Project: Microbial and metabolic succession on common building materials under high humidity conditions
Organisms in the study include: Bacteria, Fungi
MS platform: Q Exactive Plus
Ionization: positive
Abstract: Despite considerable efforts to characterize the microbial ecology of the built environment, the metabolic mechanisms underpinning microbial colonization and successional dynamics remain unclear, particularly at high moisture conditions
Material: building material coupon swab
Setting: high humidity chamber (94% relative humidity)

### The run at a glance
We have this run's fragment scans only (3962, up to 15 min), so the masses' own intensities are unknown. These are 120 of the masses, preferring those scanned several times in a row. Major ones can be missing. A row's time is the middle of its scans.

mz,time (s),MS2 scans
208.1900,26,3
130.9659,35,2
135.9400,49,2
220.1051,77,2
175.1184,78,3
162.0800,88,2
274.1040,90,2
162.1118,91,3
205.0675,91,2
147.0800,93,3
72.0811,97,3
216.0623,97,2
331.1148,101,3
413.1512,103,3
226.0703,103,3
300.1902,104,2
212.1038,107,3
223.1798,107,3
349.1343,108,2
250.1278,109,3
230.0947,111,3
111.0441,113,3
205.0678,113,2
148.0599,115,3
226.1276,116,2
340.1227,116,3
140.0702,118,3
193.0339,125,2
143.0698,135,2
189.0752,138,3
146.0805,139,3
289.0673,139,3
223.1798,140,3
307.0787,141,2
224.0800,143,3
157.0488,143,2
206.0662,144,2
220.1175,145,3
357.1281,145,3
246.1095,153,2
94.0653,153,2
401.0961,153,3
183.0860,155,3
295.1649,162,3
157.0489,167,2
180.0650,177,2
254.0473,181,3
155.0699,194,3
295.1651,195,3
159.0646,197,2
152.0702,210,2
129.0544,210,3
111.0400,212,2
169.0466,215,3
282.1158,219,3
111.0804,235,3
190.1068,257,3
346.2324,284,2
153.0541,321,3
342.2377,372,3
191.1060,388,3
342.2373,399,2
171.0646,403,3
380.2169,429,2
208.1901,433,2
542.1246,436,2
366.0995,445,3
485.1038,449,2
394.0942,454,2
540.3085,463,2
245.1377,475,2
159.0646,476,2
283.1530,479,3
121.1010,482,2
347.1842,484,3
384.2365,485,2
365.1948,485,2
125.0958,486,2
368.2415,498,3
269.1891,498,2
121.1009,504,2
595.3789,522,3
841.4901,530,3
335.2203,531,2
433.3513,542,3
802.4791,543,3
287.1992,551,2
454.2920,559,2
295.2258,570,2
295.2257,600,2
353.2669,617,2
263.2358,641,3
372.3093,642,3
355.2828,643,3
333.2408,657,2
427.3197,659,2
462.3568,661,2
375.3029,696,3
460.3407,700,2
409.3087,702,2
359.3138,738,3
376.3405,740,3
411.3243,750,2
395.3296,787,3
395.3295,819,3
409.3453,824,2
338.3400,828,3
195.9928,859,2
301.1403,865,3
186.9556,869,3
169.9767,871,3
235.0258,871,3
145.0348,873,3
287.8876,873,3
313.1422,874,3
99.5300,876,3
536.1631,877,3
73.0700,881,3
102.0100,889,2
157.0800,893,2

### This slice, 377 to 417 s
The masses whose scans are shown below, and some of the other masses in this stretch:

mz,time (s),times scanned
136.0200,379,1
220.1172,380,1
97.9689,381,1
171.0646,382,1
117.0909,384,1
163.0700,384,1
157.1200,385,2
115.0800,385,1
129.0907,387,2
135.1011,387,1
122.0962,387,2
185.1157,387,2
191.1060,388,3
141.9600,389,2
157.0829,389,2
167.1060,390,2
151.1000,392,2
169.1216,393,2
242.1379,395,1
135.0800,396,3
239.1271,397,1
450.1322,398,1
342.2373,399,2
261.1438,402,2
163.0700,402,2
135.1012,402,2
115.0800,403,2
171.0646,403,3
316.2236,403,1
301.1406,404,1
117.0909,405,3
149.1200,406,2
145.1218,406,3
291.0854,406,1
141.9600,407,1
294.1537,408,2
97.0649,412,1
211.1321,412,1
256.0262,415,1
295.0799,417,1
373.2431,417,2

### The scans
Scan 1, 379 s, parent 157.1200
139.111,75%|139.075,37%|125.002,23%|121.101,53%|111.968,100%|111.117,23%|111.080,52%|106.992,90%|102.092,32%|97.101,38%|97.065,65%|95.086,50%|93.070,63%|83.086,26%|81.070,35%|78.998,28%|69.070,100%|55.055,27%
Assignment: Composition C9H17O2+; not identified further.

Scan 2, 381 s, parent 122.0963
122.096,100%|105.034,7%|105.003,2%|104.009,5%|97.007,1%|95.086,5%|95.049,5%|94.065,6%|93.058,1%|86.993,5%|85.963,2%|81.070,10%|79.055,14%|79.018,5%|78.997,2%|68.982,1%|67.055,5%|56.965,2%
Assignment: Composition C8H12N+; not identified further.

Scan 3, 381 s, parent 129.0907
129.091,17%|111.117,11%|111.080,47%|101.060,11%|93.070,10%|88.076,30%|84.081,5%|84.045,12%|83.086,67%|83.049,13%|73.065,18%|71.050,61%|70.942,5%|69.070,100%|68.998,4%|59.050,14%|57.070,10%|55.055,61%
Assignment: Likely formula C7H12O2 ([M+H]+, ion C7H13O2+).

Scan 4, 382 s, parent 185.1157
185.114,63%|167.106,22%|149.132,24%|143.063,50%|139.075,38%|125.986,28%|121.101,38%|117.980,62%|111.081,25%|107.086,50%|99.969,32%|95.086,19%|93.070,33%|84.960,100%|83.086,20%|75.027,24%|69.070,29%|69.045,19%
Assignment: Losses from the precursor: H2O to 167.106, C2H6O to 139.075, CH2O2 + H2O to 121.101. Low-mass fragments fit 121.101 C9H13+, 111.081 C7H11O+, 107.086 C8H11+, 93.070 C7H9+, 69.070 C5H9+.

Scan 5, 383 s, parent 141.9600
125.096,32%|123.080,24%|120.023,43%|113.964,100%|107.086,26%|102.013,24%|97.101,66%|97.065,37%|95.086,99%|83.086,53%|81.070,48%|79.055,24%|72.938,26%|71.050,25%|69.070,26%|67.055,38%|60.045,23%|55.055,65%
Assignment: No annotation.

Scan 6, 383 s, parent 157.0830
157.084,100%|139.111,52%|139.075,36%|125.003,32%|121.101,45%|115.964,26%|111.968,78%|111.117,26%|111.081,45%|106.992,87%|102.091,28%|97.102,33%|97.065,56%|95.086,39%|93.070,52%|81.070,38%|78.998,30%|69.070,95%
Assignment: Tentative composition C6H14NaO3+. Another ion of the same compound would help confirm this. Much of the strong signal is not assigned to this ion.

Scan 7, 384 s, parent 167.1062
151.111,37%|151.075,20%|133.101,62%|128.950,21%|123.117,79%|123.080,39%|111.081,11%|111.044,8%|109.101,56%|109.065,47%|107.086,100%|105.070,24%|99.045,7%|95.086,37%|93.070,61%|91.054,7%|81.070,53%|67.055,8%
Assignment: Losses from the precursor: CO2 to 123.117, C2H4O2 to 107.086. Likely formula C10H14O2 ([M+H]+, ion C10H15O2+).
Chance of each structure for C10H14O2 [M+H]+: Nepetalactone, CC1=COC(=O)C2C(C)CCC12 7% | Wine lactone, CC1=CC2OC(=O)C(C)C2CC1 4% | other 89%

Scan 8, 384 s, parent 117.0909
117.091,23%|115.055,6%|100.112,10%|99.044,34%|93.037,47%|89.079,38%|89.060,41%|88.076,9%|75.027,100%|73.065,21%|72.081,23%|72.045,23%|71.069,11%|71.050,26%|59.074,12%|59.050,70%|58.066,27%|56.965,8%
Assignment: Losses from the precursor: C2H4 to 89.060, C2H6O to 71.050. Composition C6H13O2+; not identified further. Much of the strong signal is not assigned to this ion.

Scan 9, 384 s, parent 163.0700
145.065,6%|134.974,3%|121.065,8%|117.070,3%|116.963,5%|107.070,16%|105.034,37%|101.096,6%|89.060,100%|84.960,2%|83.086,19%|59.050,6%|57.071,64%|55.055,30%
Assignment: Low-mass fragments fit 107.070 C4H11O3+, 89.060 C4H9O2+, 59.050 C3H7O+. Possible markers: 89.060 (polyethylene glycol unit).

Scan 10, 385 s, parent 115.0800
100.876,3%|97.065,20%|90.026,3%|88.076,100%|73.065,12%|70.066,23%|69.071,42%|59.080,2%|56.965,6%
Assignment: Unassigned.

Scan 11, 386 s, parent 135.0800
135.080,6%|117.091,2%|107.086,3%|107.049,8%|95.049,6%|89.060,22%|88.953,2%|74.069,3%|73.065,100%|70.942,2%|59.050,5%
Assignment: Composition C9H11O+; not identified further.

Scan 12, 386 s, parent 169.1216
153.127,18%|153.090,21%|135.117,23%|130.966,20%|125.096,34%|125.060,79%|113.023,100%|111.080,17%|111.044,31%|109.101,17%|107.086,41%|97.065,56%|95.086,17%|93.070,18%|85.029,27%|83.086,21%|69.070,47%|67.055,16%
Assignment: Losses from the precursor: C2H4O2 to 109.101. Likely formula C10H16O2 ([M+H]+, ion C10H17O2+).

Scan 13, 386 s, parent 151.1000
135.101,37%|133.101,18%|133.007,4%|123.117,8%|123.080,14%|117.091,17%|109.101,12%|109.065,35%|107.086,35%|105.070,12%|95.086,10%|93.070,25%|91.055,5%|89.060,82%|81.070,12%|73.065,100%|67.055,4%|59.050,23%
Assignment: Low-mass fragments fit 123.080 C8H11O+, 109.065 C7H9O+, 107.086 C8H11+, 93.070 C7H9+, 81.070 C6H9+.

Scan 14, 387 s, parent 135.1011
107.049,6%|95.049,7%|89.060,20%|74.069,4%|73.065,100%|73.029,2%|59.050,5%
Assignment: Composition C6H15O3+; not identified further.

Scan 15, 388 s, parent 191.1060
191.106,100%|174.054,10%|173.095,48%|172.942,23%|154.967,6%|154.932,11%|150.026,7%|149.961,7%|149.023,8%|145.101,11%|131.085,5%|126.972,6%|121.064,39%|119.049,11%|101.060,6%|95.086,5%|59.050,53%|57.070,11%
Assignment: Composition C12H15O2+; not identified further.

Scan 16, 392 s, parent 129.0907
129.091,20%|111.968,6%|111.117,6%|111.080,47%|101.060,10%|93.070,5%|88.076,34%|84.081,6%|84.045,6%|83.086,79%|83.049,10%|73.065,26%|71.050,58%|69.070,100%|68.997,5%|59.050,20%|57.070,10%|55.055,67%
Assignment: Likely formula C7H12O2 ([M+H]+, ion C7H13O2+).

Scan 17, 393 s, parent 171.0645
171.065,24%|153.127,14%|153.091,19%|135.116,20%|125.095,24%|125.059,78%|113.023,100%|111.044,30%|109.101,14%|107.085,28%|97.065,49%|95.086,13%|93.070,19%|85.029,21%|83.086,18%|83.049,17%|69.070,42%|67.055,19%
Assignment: Likely formula C8H10O4 ([M+H]+, ion C8H11O4+).

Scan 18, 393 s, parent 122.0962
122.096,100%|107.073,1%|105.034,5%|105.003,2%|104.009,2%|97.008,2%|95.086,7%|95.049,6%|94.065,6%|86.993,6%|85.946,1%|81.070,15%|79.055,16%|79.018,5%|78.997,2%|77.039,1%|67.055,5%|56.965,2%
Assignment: Composition C8H12N+; not identified further.

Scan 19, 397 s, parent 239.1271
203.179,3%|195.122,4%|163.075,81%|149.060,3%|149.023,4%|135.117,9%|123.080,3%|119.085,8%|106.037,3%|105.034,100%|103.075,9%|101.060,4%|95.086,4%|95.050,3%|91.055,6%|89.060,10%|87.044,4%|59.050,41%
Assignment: Likely formula C13H18O4 ([M+H]+, ion C13H19O4+).
Chance of each structure for C13H18O4 [M+H]+: 2-[2-(2-methoxyethoxy)ethoxy]-1-phenylethanone, COCCOCCOCC(=O)c1ccccc1 14% | 1-(2-hydroxypropoxy)propan-2-yl benzoate, CC(O)COCC(C)OC(=O)c1ccccc1 9% | other 77%

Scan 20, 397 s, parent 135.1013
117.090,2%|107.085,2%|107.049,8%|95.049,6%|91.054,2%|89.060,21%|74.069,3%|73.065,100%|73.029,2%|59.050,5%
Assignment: Composition C6H15O3+; not identified further.

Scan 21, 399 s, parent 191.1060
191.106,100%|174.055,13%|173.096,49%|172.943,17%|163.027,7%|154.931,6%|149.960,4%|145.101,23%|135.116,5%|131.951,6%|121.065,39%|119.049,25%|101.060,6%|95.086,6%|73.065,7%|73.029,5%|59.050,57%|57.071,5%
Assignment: Composition C12H15O2+; not identified further.

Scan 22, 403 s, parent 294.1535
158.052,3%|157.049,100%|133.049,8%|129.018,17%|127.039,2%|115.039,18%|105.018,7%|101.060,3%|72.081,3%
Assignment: [M+NH4]+ of C12H20O7, probably Triethyl citrate, CCOC(=O)CC(O)(CC(=O)OCC)C(=O)OCC. Class: Carboxylic acids and derivatives.
Chance of each structure for C12H20O7 [M+NH4]+: Triethyl citrate, CCOC(=O)CC(O)(CC(=O)OCC)C(=O)OCC 88% | other 12%

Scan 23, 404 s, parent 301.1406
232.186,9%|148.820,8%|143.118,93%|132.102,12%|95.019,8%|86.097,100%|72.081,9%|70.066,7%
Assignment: Low-mass fragments fit 143.118 C7H15N2O+, 132.102 C6H14NO2+, 86.097 C5H12N+, 72.081 C4H10N+, 70.066 C4H8N+. Possible markers: 86.097 (leucine or isoleucine immonium).

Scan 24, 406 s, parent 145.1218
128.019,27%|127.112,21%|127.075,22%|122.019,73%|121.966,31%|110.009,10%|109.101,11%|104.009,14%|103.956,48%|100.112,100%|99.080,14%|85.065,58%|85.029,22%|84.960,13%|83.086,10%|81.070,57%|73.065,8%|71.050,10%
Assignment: Losses from the precursor: H2O to 127.112, 2 H2O to 109.101, C2H6O to 99.080. Likely formula C8H16O2 ([M+H]+, ion C8H17O2+). Much of the strong signal is not assigned to this ion.

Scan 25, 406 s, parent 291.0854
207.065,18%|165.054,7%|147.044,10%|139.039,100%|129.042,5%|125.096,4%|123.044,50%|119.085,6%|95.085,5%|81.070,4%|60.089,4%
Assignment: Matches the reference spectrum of epicatechin. Formula C15H14O6, ion [M+H]+, structure Oc1cc(O)c2c(c1)OC(c1ccc(O)c(O)c1)C(O)C2. Could also be 3`,4,4`,5,7-Pentahydroxyflavan (Oc1cc(O)c2c(c1)OC(c1ccc(O)c(O)c1)CC2O).

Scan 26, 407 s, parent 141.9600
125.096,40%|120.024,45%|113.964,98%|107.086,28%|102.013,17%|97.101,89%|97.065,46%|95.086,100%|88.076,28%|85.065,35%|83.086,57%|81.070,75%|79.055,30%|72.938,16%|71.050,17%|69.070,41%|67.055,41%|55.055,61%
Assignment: Unknown.

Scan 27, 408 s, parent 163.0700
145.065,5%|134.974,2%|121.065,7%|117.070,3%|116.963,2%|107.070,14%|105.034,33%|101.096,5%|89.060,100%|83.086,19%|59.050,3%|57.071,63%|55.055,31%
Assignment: Low-mass fragments fit 107.070 C4H11O3+, 89.060 C4H9O2+. Possible markers: 89.060 (polyethylene glycol unit).

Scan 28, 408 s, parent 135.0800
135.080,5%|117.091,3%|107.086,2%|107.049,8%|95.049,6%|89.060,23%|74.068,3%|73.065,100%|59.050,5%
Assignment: Composition C9H11O+; not identified further.

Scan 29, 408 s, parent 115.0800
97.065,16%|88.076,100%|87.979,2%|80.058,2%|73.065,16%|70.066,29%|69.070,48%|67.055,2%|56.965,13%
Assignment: Unknown.

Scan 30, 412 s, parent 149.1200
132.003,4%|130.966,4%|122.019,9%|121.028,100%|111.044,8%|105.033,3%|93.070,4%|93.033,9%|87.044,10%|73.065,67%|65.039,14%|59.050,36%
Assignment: No annotation.

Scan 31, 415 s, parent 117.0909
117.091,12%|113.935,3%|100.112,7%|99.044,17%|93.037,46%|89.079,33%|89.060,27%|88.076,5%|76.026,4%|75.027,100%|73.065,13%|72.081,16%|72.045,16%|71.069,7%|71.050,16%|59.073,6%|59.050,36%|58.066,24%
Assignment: Losses from the precursor: C2H4 to 89.060, C2H6O to 71.050. Likely formula C6H12O2 ([M+H]+, ion C6H13O2+). Much of the strong signal is not assigned to this ion.

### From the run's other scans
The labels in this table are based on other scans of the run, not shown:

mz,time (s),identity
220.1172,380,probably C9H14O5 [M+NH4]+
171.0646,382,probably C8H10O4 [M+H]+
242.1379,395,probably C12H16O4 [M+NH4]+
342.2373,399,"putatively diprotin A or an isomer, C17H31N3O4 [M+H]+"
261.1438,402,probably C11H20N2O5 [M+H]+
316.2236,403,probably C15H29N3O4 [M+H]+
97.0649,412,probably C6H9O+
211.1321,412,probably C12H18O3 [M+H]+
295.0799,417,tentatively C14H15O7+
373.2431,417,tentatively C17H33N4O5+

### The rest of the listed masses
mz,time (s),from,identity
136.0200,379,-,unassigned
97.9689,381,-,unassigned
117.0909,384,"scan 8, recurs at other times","probably C6H13O2+ (the spectrum may be mixed) (perhaps background, or a peak's tail)"
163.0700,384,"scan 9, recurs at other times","unassigned (perhaps background, or a peak's tail)"
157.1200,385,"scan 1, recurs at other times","C9H17O2+ (perhaps background, or a peak's tail)"
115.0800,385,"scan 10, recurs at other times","unassigned (perhaps background, or a peak's tail)"
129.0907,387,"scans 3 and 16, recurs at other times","probably C7H12O2 [M+H]+ (perhaps background, or a peak's tail)"
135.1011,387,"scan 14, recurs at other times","C6H15O3+ (perhaps background, or a peak's tail)"
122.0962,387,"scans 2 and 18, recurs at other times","C8H12N+ (perhaps background, or a peak's tail)"
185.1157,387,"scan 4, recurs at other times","unassigned (perhaps background, or a peak's tail)"
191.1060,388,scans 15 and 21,C12H15O2+
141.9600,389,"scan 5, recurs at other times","unassigned (perhaps background, or a peak's tail)"
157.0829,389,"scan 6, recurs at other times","tentatively C6H14NaO3+ (the spectrum may be mixed) (perhaps background, or a peak's tail)"
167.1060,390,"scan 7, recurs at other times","probably C10H14O2 [M+H]+ (perhaps background, or a peak's tail)"
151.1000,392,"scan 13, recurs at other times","unassigned (perhaps background, or a peak's tail)"
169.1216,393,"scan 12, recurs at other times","probably C10H16O2 [M+H]+ (perhaps background, or a peak's tail)"
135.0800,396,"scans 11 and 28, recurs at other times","probably C9H11O+ (perhaps background, or a peak's tail)"
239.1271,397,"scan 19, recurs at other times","probably C13H18O4 [M+H]+ (perhaps background, or a peak's tail)"
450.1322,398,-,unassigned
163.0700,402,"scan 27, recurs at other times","unassigned (perhaps background, or a peak's tail)"
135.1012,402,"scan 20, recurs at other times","C6H15O3+ (perhaps background, or a peak's tail)"
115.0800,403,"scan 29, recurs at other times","unassigned (perhaps background, or a peak's tail)"
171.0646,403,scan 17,probably C8H10O4 [M+H]+
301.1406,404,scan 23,unassigned
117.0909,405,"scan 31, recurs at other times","probably C6H12O2 [M+H]+ (the spectrum may be mixed) (perhaps background, or a peak's tail)"
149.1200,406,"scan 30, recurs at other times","unassigned (perhaps background, or a peak's tail)"
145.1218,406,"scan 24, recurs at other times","probably C8H16O2 [M+H]+ (the spectrum may be mixed) (perhaps background, or a peak's tail)"
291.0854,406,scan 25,"putatively epicatechin or an isomer, C15H14O6 [M+H]+"
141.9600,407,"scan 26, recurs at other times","unassigned (perhaps background, or a peak's tail)"
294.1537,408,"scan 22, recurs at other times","likely Triethyl citrate, C12H20O7 [M+NH4]+, usually a lab contaminant (perhaps background, or a peak's tail)"
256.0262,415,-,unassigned